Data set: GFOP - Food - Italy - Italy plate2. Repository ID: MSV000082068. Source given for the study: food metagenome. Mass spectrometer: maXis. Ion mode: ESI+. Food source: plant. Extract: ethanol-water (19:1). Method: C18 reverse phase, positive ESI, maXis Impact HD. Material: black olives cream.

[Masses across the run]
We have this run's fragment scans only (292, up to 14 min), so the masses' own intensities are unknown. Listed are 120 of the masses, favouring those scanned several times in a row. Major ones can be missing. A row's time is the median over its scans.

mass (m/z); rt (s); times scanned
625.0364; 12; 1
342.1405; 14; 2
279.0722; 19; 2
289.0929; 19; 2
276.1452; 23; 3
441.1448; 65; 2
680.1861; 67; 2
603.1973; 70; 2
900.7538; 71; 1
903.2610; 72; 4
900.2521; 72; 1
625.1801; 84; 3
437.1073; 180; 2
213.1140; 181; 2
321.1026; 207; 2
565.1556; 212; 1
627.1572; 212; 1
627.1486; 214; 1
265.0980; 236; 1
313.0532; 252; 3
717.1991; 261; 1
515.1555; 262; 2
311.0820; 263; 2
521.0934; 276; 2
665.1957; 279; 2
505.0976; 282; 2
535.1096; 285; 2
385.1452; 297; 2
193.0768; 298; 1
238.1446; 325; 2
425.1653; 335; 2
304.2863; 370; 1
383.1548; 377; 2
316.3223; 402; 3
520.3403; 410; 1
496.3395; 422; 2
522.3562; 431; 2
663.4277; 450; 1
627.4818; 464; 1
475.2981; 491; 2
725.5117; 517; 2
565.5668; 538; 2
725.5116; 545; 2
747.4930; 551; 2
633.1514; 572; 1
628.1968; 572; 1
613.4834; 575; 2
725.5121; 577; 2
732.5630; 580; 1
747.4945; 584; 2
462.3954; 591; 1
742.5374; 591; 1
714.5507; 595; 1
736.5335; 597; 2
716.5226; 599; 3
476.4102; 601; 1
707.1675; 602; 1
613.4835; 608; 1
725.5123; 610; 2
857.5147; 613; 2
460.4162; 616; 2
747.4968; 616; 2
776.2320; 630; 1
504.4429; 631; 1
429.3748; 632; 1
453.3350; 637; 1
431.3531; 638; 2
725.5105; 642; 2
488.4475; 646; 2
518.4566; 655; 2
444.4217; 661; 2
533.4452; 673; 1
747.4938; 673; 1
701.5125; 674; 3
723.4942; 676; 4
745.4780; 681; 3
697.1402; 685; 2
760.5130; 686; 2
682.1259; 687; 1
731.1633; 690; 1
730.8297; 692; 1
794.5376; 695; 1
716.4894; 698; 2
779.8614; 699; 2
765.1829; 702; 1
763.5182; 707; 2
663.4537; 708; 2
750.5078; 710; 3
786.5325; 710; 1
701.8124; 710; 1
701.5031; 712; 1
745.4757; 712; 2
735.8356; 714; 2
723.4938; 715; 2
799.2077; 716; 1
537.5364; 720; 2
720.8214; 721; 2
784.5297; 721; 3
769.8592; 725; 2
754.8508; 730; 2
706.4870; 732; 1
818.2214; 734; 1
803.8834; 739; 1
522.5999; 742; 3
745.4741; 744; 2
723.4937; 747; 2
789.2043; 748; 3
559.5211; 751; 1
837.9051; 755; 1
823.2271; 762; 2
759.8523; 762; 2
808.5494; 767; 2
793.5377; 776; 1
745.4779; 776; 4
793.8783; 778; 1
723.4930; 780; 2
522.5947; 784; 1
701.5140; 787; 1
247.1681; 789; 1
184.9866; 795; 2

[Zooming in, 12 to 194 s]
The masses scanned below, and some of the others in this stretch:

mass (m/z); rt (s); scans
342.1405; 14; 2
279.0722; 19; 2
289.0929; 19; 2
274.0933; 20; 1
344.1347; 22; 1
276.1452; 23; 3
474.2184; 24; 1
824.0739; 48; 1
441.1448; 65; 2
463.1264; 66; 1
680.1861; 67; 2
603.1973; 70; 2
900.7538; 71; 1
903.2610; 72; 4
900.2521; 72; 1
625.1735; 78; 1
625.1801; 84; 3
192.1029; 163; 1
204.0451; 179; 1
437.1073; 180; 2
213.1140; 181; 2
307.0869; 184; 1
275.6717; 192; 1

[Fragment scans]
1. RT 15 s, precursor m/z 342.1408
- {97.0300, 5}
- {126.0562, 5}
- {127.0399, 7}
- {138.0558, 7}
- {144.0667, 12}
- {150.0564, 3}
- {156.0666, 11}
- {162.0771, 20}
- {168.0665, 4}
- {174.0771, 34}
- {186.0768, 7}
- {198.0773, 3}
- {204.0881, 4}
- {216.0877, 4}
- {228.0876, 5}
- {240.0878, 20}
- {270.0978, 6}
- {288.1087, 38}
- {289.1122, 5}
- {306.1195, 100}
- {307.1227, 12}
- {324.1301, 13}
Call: Ion C12H24NO10+, likely [M+H]+ of C12H23NO10; structure open. Estimated probability 0.97.
Peaks:
- 324.1301 = C12H22NO9+ (loss of H2O)
- 306.1195 = C12H20NO8+ (loss of 2 H2O)
- 288.1087 = C12H18NO7+ (loss of 3 H2O)
- 270.0978 = C12H16NO6+
- 240.0878 = C11H14NO5+
- 228.0876 = C10H14NO5+
- 204.0881 = C8H14NO5+
- 186.0768 = C8H12NO4+
- 174.0771 = C7H12NO4+
- 168.0665 = C8H10NO3+
- 162.0771 = C6H12NO4+
- 156.0666 = C7H10NO3+
- 144.0667 = C6H10NO3+
- 138.0558 = C7H8NO2+
- 127.0399 = C6H7O3+
- 126.0562 = C6H8NO2+
- 97.0300 = C5H5O2+

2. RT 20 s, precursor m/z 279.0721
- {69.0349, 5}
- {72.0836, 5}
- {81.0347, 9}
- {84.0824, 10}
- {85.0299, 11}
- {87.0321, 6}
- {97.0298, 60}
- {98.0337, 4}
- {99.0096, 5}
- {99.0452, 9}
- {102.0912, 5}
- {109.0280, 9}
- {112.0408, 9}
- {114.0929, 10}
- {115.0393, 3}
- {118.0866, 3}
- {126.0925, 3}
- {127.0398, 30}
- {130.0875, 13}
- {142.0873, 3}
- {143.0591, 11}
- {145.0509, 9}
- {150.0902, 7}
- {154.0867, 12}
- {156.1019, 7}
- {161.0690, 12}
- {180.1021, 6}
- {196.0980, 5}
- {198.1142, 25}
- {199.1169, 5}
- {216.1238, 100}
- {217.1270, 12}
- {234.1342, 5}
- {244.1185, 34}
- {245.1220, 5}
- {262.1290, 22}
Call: Fragments with one fitting formula: 112.0408 C5H6NO2+, 97.0298 C5H5O2+, 85.0299 C4H5O2+, 81.0347 C5H5O+, 69.0349 C4H5O+. Formula: undetermined. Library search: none.

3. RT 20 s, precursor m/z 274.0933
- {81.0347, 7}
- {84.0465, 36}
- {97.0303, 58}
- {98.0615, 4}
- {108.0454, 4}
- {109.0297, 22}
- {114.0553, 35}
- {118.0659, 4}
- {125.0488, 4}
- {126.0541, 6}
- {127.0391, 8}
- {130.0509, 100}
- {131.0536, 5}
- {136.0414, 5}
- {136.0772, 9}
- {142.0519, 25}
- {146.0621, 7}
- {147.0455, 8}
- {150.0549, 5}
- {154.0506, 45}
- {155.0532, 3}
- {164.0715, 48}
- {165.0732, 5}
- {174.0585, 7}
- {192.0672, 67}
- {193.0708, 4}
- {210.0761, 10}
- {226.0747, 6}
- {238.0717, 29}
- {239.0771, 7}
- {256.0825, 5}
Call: Ion C11H16NO7+, likely [M+H]+ of C11H15NO7; structure open. Estimated probability 0.75. Class: Carboxylic acids and derivatives.
Candidates for C11H17NO8 [M+H-H2O]+, with the chance of each:
- 8% O=C(O)C1CCC(=O)N1CC1(O)OCC(O)C(O)C1O
- 7% N-Fructosyl pyroglutamate, O=C(O)C1CCC(=O)N1CC1(O)OC(CO)C(O)C1O
- 85% not listed
Peaks:
- 256.0825 = C11H14NO6+ (loss of H2O)
- 238.0717 = C11H12NO5+ (loss of 2 H2O)
- 210.0761 = C10H12NO4+ (loss of CH2O2 + H2O)
- 192.0672 = C10H10NO3+
- 164.0715 = C9H10NO2+
- 154.0506 = C7H8NO3+
- 150.0549 = C8H8NO2+
- 147.0455 = C9H7O2+
- 146.0621 = C9H8NO+
- 142.0519 = C6H8NO3+
- 136.0772 = C8H10NO+
- 136.0414 = C7H6NO2+
- 130.0509 = C5H8NO3+
- 127.0391 = C6H7O3+
- 114.0553 = C5H8NO2+
- 109.0297 = C6H5O2+
- 108.0454 = C6H6NO+
- 98.0615 = C5H8NO+
- 81.0347 = C5H5O+

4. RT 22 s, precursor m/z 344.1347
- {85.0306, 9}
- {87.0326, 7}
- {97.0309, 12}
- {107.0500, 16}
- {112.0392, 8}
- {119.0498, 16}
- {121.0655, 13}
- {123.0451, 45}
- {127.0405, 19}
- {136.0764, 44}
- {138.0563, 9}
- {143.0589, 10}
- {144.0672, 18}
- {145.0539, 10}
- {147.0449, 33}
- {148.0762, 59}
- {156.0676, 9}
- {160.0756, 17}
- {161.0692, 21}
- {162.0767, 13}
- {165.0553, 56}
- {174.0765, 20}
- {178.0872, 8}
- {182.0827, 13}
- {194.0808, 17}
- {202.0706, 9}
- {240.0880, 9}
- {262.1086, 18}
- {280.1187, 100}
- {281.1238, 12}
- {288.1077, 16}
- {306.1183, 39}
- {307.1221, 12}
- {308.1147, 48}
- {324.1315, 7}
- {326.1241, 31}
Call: Likely N-Fructosyl tyrosine, O=C(O)C(Cc1ccc(O)cc1)NCC1(O)OC(CO)C(O)C1O or a close isomer (C15H21NO8, [M+H]+). Estimated probability 0.79.
Candidates for C15H21NO8 [M+H]+, with the chance of each:
- 16% N-(1-deoxy-fructopyranos-1-yl)-tyrosine betaine, O=C(O)C(Cc1ccc(O)cc1)NCC1(O)OCC(O)C(O)C1O
- 16% N-Fructosyl tyrosine, O=C(O)C(Cc1ccc(O)cc1)NCC1(O)OC(CO)C(O)C1O
- 4% O=C(O)C(Cc1ccc(O)cc1)NCC(=O)C(O)C(O)C(O)CO
- 64% not listed
Peaks:
- 326.1241 = C15H20NO7+ (loss of H2O)
- 308.1147 = C15H18NO6+ (loss of 2 H2O)
- 306.1183 = C12H20NO8+ (loss of C3H2)
- 288.1077 = C12H18NO7+ (loss of C3H4O)
- 280.1187 = C14H18NO5+ (loss of CH2O2 + H2O)
- 262.1086 = C14H16NO4+
- 240.0880 = C11H14NO5+
- 182.0827 = C9H12NO3+
- 178.0872 = C10H12NO2+
- 174.0765 = C7H12NO4+
- 165.0553 = C9H9O3+
- 162.0767 = C6H12NO4+
- 160.0756 = C10H10NO+
- 156.0676 = C7H10NO3+
- 148.0762 = C9H10NO+
- 147.0449 = C9H7O2+
- 144.0672 = C6H10NO3+
- 138.0563 = C7H8NO2+
- 136.0764 = C8H10NO+
- 127.0405 = C6H7O3+
- 123.0451 = C7H7O2+
- 121.0655 = C8H9O+
- 119.0498 = C8H7O+
- 112.0392 = C5H6NO2+
- 107.0500 = C7H7O+

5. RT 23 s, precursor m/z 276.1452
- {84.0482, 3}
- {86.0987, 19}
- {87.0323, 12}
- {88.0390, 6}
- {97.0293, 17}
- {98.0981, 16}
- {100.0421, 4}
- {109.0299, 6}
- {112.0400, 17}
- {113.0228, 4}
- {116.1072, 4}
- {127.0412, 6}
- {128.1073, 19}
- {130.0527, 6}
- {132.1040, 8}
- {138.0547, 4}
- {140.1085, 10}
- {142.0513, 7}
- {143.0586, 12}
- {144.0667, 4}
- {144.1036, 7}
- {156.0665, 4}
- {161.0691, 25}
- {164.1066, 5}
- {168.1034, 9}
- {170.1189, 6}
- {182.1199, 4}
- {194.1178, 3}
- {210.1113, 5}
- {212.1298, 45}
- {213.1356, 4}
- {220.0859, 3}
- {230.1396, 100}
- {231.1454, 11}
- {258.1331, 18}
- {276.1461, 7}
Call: The ion is C12H22NO6+. Estimated probability 1.00.
Peaks:
- 276.1461 = C12H22NO6+ precursor
- 230.1396 = C11H20NO4+ (loss of CH2O2)
- 212.1298 = C11H18NO3+ (loss of CH2O2 + H2O)
- 170.1189 = C9H16NO2+
- 168.1034 = C9H14NO2+
- 156.0665 = C7H10NO3+
- 144.1036 = C7H14NO2+
- 142.0513 = C6H8NO3+
- 140.1085 = C8H14NO+
- 138.0547 = C7H8NO2+
- 132.1040 = C6H14NO2+
- 128.1073 = C7H14NO+
- 116.1072 = C6H14NO+
- 112.0400 = C5H6NO2+
- 109.0299 = C6H5O2+
- 98.0981 = C6H12N+
- 97.0293 = C5H5O2+
- 88.0390 = C3H6NO2+

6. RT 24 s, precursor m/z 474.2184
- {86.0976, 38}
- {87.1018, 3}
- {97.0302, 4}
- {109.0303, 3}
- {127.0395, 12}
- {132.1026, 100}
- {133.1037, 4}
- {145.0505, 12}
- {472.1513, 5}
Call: Tentative formulas, best first: C18H36NO13+, score 0.58. Assuming C18H36NO13+: fragment formulas: 145.0505 C6H9O4+, 127.0395 C6H7O3+. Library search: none.

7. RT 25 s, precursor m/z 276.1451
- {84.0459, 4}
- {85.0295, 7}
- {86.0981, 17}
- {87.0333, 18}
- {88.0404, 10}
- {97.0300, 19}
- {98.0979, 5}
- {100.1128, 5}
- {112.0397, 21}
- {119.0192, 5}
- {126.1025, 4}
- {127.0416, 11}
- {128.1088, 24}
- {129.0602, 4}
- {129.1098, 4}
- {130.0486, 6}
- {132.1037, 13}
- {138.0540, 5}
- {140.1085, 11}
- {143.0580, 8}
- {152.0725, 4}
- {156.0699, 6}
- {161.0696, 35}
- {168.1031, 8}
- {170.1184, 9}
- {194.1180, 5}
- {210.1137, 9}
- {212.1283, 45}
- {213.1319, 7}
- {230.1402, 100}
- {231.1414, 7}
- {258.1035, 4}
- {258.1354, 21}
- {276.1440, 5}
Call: The ion is C12H22NO6+. Estimated probability 1.00.
Peaks:
- 276.1440 = C12H22NO6+ precursor
- 258.1354 = C12H20NO5+ (loss of H2O)
- 230.1402 = C11H20NO4+ (loss of CH2O2)
- 212.1283 = C11H18NO3+ (loss of CH2O2 + H2O)
- 210.1137 = C11H16NO3+
- 194.1180 = C11H16NO2+
- 170.1184 = C9H16NO2+
- 168.1031 = C9H14NO2+
- 140.1085 = C8H14NO+
- 132.1037 = C6H14NO2+
- 128.1088 = C7H14NO+
- 127.0416 = C9H5N+•
- 112.0397 = C5H6NO2+
- 100.1128 = C6H14N+
- 98.0979 = C6H12N+
- 97.0300 = C5H5O2+
- 88.0404 = C3H6NO2+
- 86.0981 = C5H12N+
- 85.0295 = C4H5O2+
- 84.0459 = C4H6NO+

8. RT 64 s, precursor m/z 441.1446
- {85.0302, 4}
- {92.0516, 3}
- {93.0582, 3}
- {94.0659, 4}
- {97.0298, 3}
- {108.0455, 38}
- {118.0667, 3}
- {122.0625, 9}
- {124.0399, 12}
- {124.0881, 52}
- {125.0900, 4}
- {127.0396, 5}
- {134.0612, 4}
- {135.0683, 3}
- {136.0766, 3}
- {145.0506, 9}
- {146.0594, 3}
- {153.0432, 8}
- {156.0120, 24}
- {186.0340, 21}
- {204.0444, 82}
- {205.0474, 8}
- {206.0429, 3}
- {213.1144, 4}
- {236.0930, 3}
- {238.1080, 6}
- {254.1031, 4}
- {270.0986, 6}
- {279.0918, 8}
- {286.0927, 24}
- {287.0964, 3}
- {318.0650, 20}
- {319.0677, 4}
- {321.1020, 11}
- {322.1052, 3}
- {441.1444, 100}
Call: Tentatively Cc1cc(C)nc(NS(=O)(=O)c2ccc(NC3OC(CO)C(O)C(O)C3O)cc2)n1 (C18H24N4O7S, [M+H]+). Estimated probability 0.63. Class: Benzene and substituted derivatives.
Candidates for C18H24N4O7S [M+H]+, with the chance of each:
- 63% Cc1cc(C)nc(NS(=O)(=O)c2ccc(NC3OC(CO)C(O)C(O)C3O)cc2)n1
- 37% not listed
Peaks:
- 441.1444 = C18H25N4O7S+ precursor
- 238.1080 = C12H16NO4+
- 236.0930 = C12H14NO4+
- 156.0120 = C6H6NO2S+
- 153.0432 = C7H7NO3+•
- 134.0612 = C8H8NO+
- 127.0396 = C6H7O3+
- 124.0881 = C6H10N3+
- 124.0399 = C6H6NO2+
- 108.0455 = C6H6NO+
- 94.0659 = C6H8N+
- 85.0302 = C4H5O2+

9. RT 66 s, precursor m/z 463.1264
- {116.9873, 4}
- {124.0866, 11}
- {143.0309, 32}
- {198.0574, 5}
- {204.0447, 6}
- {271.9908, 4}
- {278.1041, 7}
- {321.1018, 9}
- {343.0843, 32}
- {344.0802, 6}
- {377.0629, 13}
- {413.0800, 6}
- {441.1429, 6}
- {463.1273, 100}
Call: Appears at about the same time as scan 8, and the two masses fit one molecule, C18H24N4O7S, as [M+H]+ there and [M+Na]+ here. [M+Na]+ of C18H24N4O7S, probably Cc1cc(C)nc(NS(=O)(=O)c2ccc(NC3OC(CO)C(O)C(O)C3O)cc2)n1. This ion alone may not settle the call. Estimated probability 0.70.

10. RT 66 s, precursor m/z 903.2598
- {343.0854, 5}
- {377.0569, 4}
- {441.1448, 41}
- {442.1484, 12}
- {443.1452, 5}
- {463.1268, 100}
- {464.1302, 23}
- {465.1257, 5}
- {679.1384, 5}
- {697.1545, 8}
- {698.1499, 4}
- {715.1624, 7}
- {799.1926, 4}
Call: Tentatively Cc1cc(C)nc(NS(=O)(=O)c2ccc(NC3OC(CO)C(O)C(O)C3O)cc2)n1 (C18H24N4O7S, [2M+Na]+). This ion alone may not settle the call. Estimated probability 0.60.

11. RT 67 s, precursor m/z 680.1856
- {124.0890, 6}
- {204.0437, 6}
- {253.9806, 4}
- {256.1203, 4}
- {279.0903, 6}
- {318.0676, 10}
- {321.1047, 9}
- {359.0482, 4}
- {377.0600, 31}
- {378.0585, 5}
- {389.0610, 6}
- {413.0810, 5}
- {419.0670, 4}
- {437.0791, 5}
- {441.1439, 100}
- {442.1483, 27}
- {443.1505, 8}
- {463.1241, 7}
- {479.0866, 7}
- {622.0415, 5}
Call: Tentative formulas, best first: C30H34NO17+, score 0.27. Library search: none.

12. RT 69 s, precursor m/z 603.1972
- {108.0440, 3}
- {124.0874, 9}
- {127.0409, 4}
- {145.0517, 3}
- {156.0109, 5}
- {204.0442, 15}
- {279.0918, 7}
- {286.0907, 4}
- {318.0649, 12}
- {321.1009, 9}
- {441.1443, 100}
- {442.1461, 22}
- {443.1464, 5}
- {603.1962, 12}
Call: Ion C24H35N4O12S+, likely [M+H]+ of C24H34N4O12S; structure open. Estimated probability 0.94.
Candidates for C24H34N4O12S [M+H]+, with the chance of each:
- 60% Cc1cc(C)nc(NS(=O)(=O)c2ccc(NC3OC(CO)C(OC4OC(CO)C(O)C(O)C4O)C(O)C3O)cc2)n1
- 40% not listed
Peaks:
- 603.1962 = C24H35N4O12S+ precursor
- 124.0874 = C6H10N3+

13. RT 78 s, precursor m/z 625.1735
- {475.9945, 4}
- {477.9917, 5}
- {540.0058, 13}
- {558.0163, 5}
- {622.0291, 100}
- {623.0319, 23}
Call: The ion is C28H33O16+. Much of the strong signal is not assigned to this ion.

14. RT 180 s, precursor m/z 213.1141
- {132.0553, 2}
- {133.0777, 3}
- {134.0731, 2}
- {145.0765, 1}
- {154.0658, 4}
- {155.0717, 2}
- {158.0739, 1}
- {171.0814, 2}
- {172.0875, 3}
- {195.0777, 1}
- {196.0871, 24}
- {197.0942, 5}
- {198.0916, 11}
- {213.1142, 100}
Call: The ion is C12H13N4+. This scan alone may not settle the call. Estimated probability 0.98.
Peaks:
- 213.1142 = C12H13N4+ precursor
- 198.0916 = C11H10N4+•
- 196.0871 = C12H10N3+ (loss of NH3)
- 172.0875 = C10H10N3+ (loss of C2H3N)
- 154.0658 = C11H8N+ (loss of CH5N3)
- 145.0765 = C9H9N2+ (loss of C3H4N2)
- 134.0731 = C7H8N3+ (loss of C5H5N)
- 133.0777 = C8H9N2+ (loss of C4H4N2)
- 132.0553 = C7H6N3+ (loss of C5H7N)

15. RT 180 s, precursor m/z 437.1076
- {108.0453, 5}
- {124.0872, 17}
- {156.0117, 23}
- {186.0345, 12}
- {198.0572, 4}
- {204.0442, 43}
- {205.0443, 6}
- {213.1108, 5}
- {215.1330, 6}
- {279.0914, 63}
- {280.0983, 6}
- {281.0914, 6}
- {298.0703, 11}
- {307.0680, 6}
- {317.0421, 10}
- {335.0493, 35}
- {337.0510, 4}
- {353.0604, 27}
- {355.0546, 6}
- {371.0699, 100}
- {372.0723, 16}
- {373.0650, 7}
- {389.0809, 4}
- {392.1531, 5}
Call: Best ion formula, uncertain: C20H21O11+. This scan alone may not settle the call. Much of the strong signal is not assigned to this ion.

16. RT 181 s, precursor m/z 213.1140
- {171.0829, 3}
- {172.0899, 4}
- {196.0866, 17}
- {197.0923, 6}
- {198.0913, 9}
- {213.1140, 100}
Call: Ion C12H13N4+, likely [M+H]+ of C12H12N4; structure open. Estimated probability 0.99.
Candidates for C12H12N4 [M+H]+, with the chance of each:
- 46% Cc1cc2ncccc2c2nc(N)n(C)c12
- 54% not listed
Peaks:
- 213.1140 = C12H13N4+ precursor
- 198.0913 = C11H10N4+•
- 196.0866 = C12H10N3+ (loss of NH3)

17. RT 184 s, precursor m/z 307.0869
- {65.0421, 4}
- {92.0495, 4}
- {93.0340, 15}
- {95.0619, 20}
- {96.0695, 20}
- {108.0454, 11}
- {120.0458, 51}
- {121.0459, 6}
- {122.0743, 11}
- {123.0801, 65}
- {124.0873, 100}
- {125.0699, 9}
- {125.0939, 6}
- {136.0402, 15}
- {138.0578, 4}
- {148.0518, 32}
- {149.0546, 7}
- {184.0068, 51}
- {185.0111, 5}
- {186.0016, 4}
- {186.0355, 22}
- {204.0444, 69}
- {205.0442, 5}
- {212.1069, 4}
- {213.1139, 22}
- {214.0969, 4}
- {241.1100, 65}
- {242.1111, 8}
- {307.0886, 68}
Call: [M+H]+ of C13H14N4O3S, probably Cc1cc(C)nc(NS(=O)(=O)c2ccc(NC=O)cc2)n1. Estimated probability 0.72.
Candidates for C13H14N4O3S [M+H]+, with the chance of each:
- 72% Cc1cc(C)nc(NS(=O)(=O)c2ccc(NC=O)cc2)n1
- 28% not listed
Peaks:
- 307.0886 = C13H15N4O3S+ precursor
- 241.1100 = C13H13N4O+ (loss of H2O2S)
- 213.1139 = C12H13N4+ (loss of CH2O3S)
- 205.0442 = C10H9N2OS+
- 204.0444 = C6H10N3O3S+
- 184.0068 = C7H6NO3S+ (*S(=O)(=O)c1ccc(NC=O)cc1)
- 148.0518 = C7H6N3O+
- 136.0402 = C7H6NO2+
- 124.0873 = C6H10N3+ (*Nc1nc(C)cc(C)n1)
- 120.0458 = C7H6NO+ (*c1ccc(NC=O)cc1)
- 108.0454 = C6H6NO+
- 95.0619 = C5H7N2+
- 93.0340 = C6H5O+

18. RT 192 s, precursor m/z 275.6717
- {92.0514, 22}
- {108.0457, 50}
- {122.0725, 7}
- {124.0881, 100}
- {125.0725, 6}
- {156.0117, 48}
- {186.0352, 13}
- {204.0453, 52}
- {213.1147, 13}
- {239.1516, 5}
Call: Formula: undetermined. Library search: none.

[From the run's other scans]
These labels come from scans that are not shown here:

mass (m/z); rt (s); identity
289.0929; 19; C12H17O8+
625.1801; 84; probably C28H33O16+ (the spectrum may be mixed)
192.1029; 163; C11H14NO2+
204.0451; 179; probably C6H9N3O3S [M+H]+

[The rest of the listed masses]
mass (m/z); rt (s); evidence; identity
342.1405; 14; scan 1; probably C12H23NO10 [M+H]+
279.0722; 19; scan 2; unknown
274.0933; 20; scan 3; probably C11H15NO7 [M+H]+
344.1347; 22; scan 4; likely N-Fructosyl tyrosine or an isomer, C15H21NO8 [M+H]+
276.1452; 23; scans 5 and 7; C12H22NO6+
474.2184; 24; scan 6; unknown
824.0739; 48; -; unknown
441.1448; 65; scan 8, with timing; probably [M+H]+ of the molecule that gives 463.1264 (C18H24N4O7S)
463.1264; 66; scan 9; likely Cc1cc(C)nc(NS(=O)(=O)c2ccc(NC3OC(CO)C(O)C(O)C3O)cc2)n1, C18H24N4O7S [M+Na]+
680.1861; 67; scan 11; unknown
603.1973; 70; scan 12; probably C24H34N4O12S [M+H]+
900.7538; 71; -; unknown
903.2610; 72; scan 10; tentatively Cc1cc(C)nc(NS(=O)(=O)c2ccc(NC3OC(CO)C(O)C(O)C3O)cc2)n1, C18H24N4O7S [2M+Na]+
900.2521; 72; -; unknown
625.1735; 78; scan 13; probably C28H33O16+ (the spectrum may be mixed)
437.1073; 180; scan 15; tentatively C20H21O11+ (the spectrum may be mixed)
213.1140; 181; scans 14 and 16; probably C12H12N4 [M+H]+
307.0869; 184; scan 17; likely Cc1cc(C)nc(NS(=O)(=O)c2ccc(NC=O)cc2)n1, C13H14N4O3S [M+H]+
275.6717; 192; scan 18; unknown

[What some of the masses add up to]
- At 66 s, 2 masses probably come from one molecule, likely Cc1cc(C)nc(NS(=O)(=O)c2ccc(NC3OC(CO)C(O)C(O)C3O)cc2)n1 (C18H24N4O7S): 463.1264 [M+Na]+ and 441.1448 [M+H]+.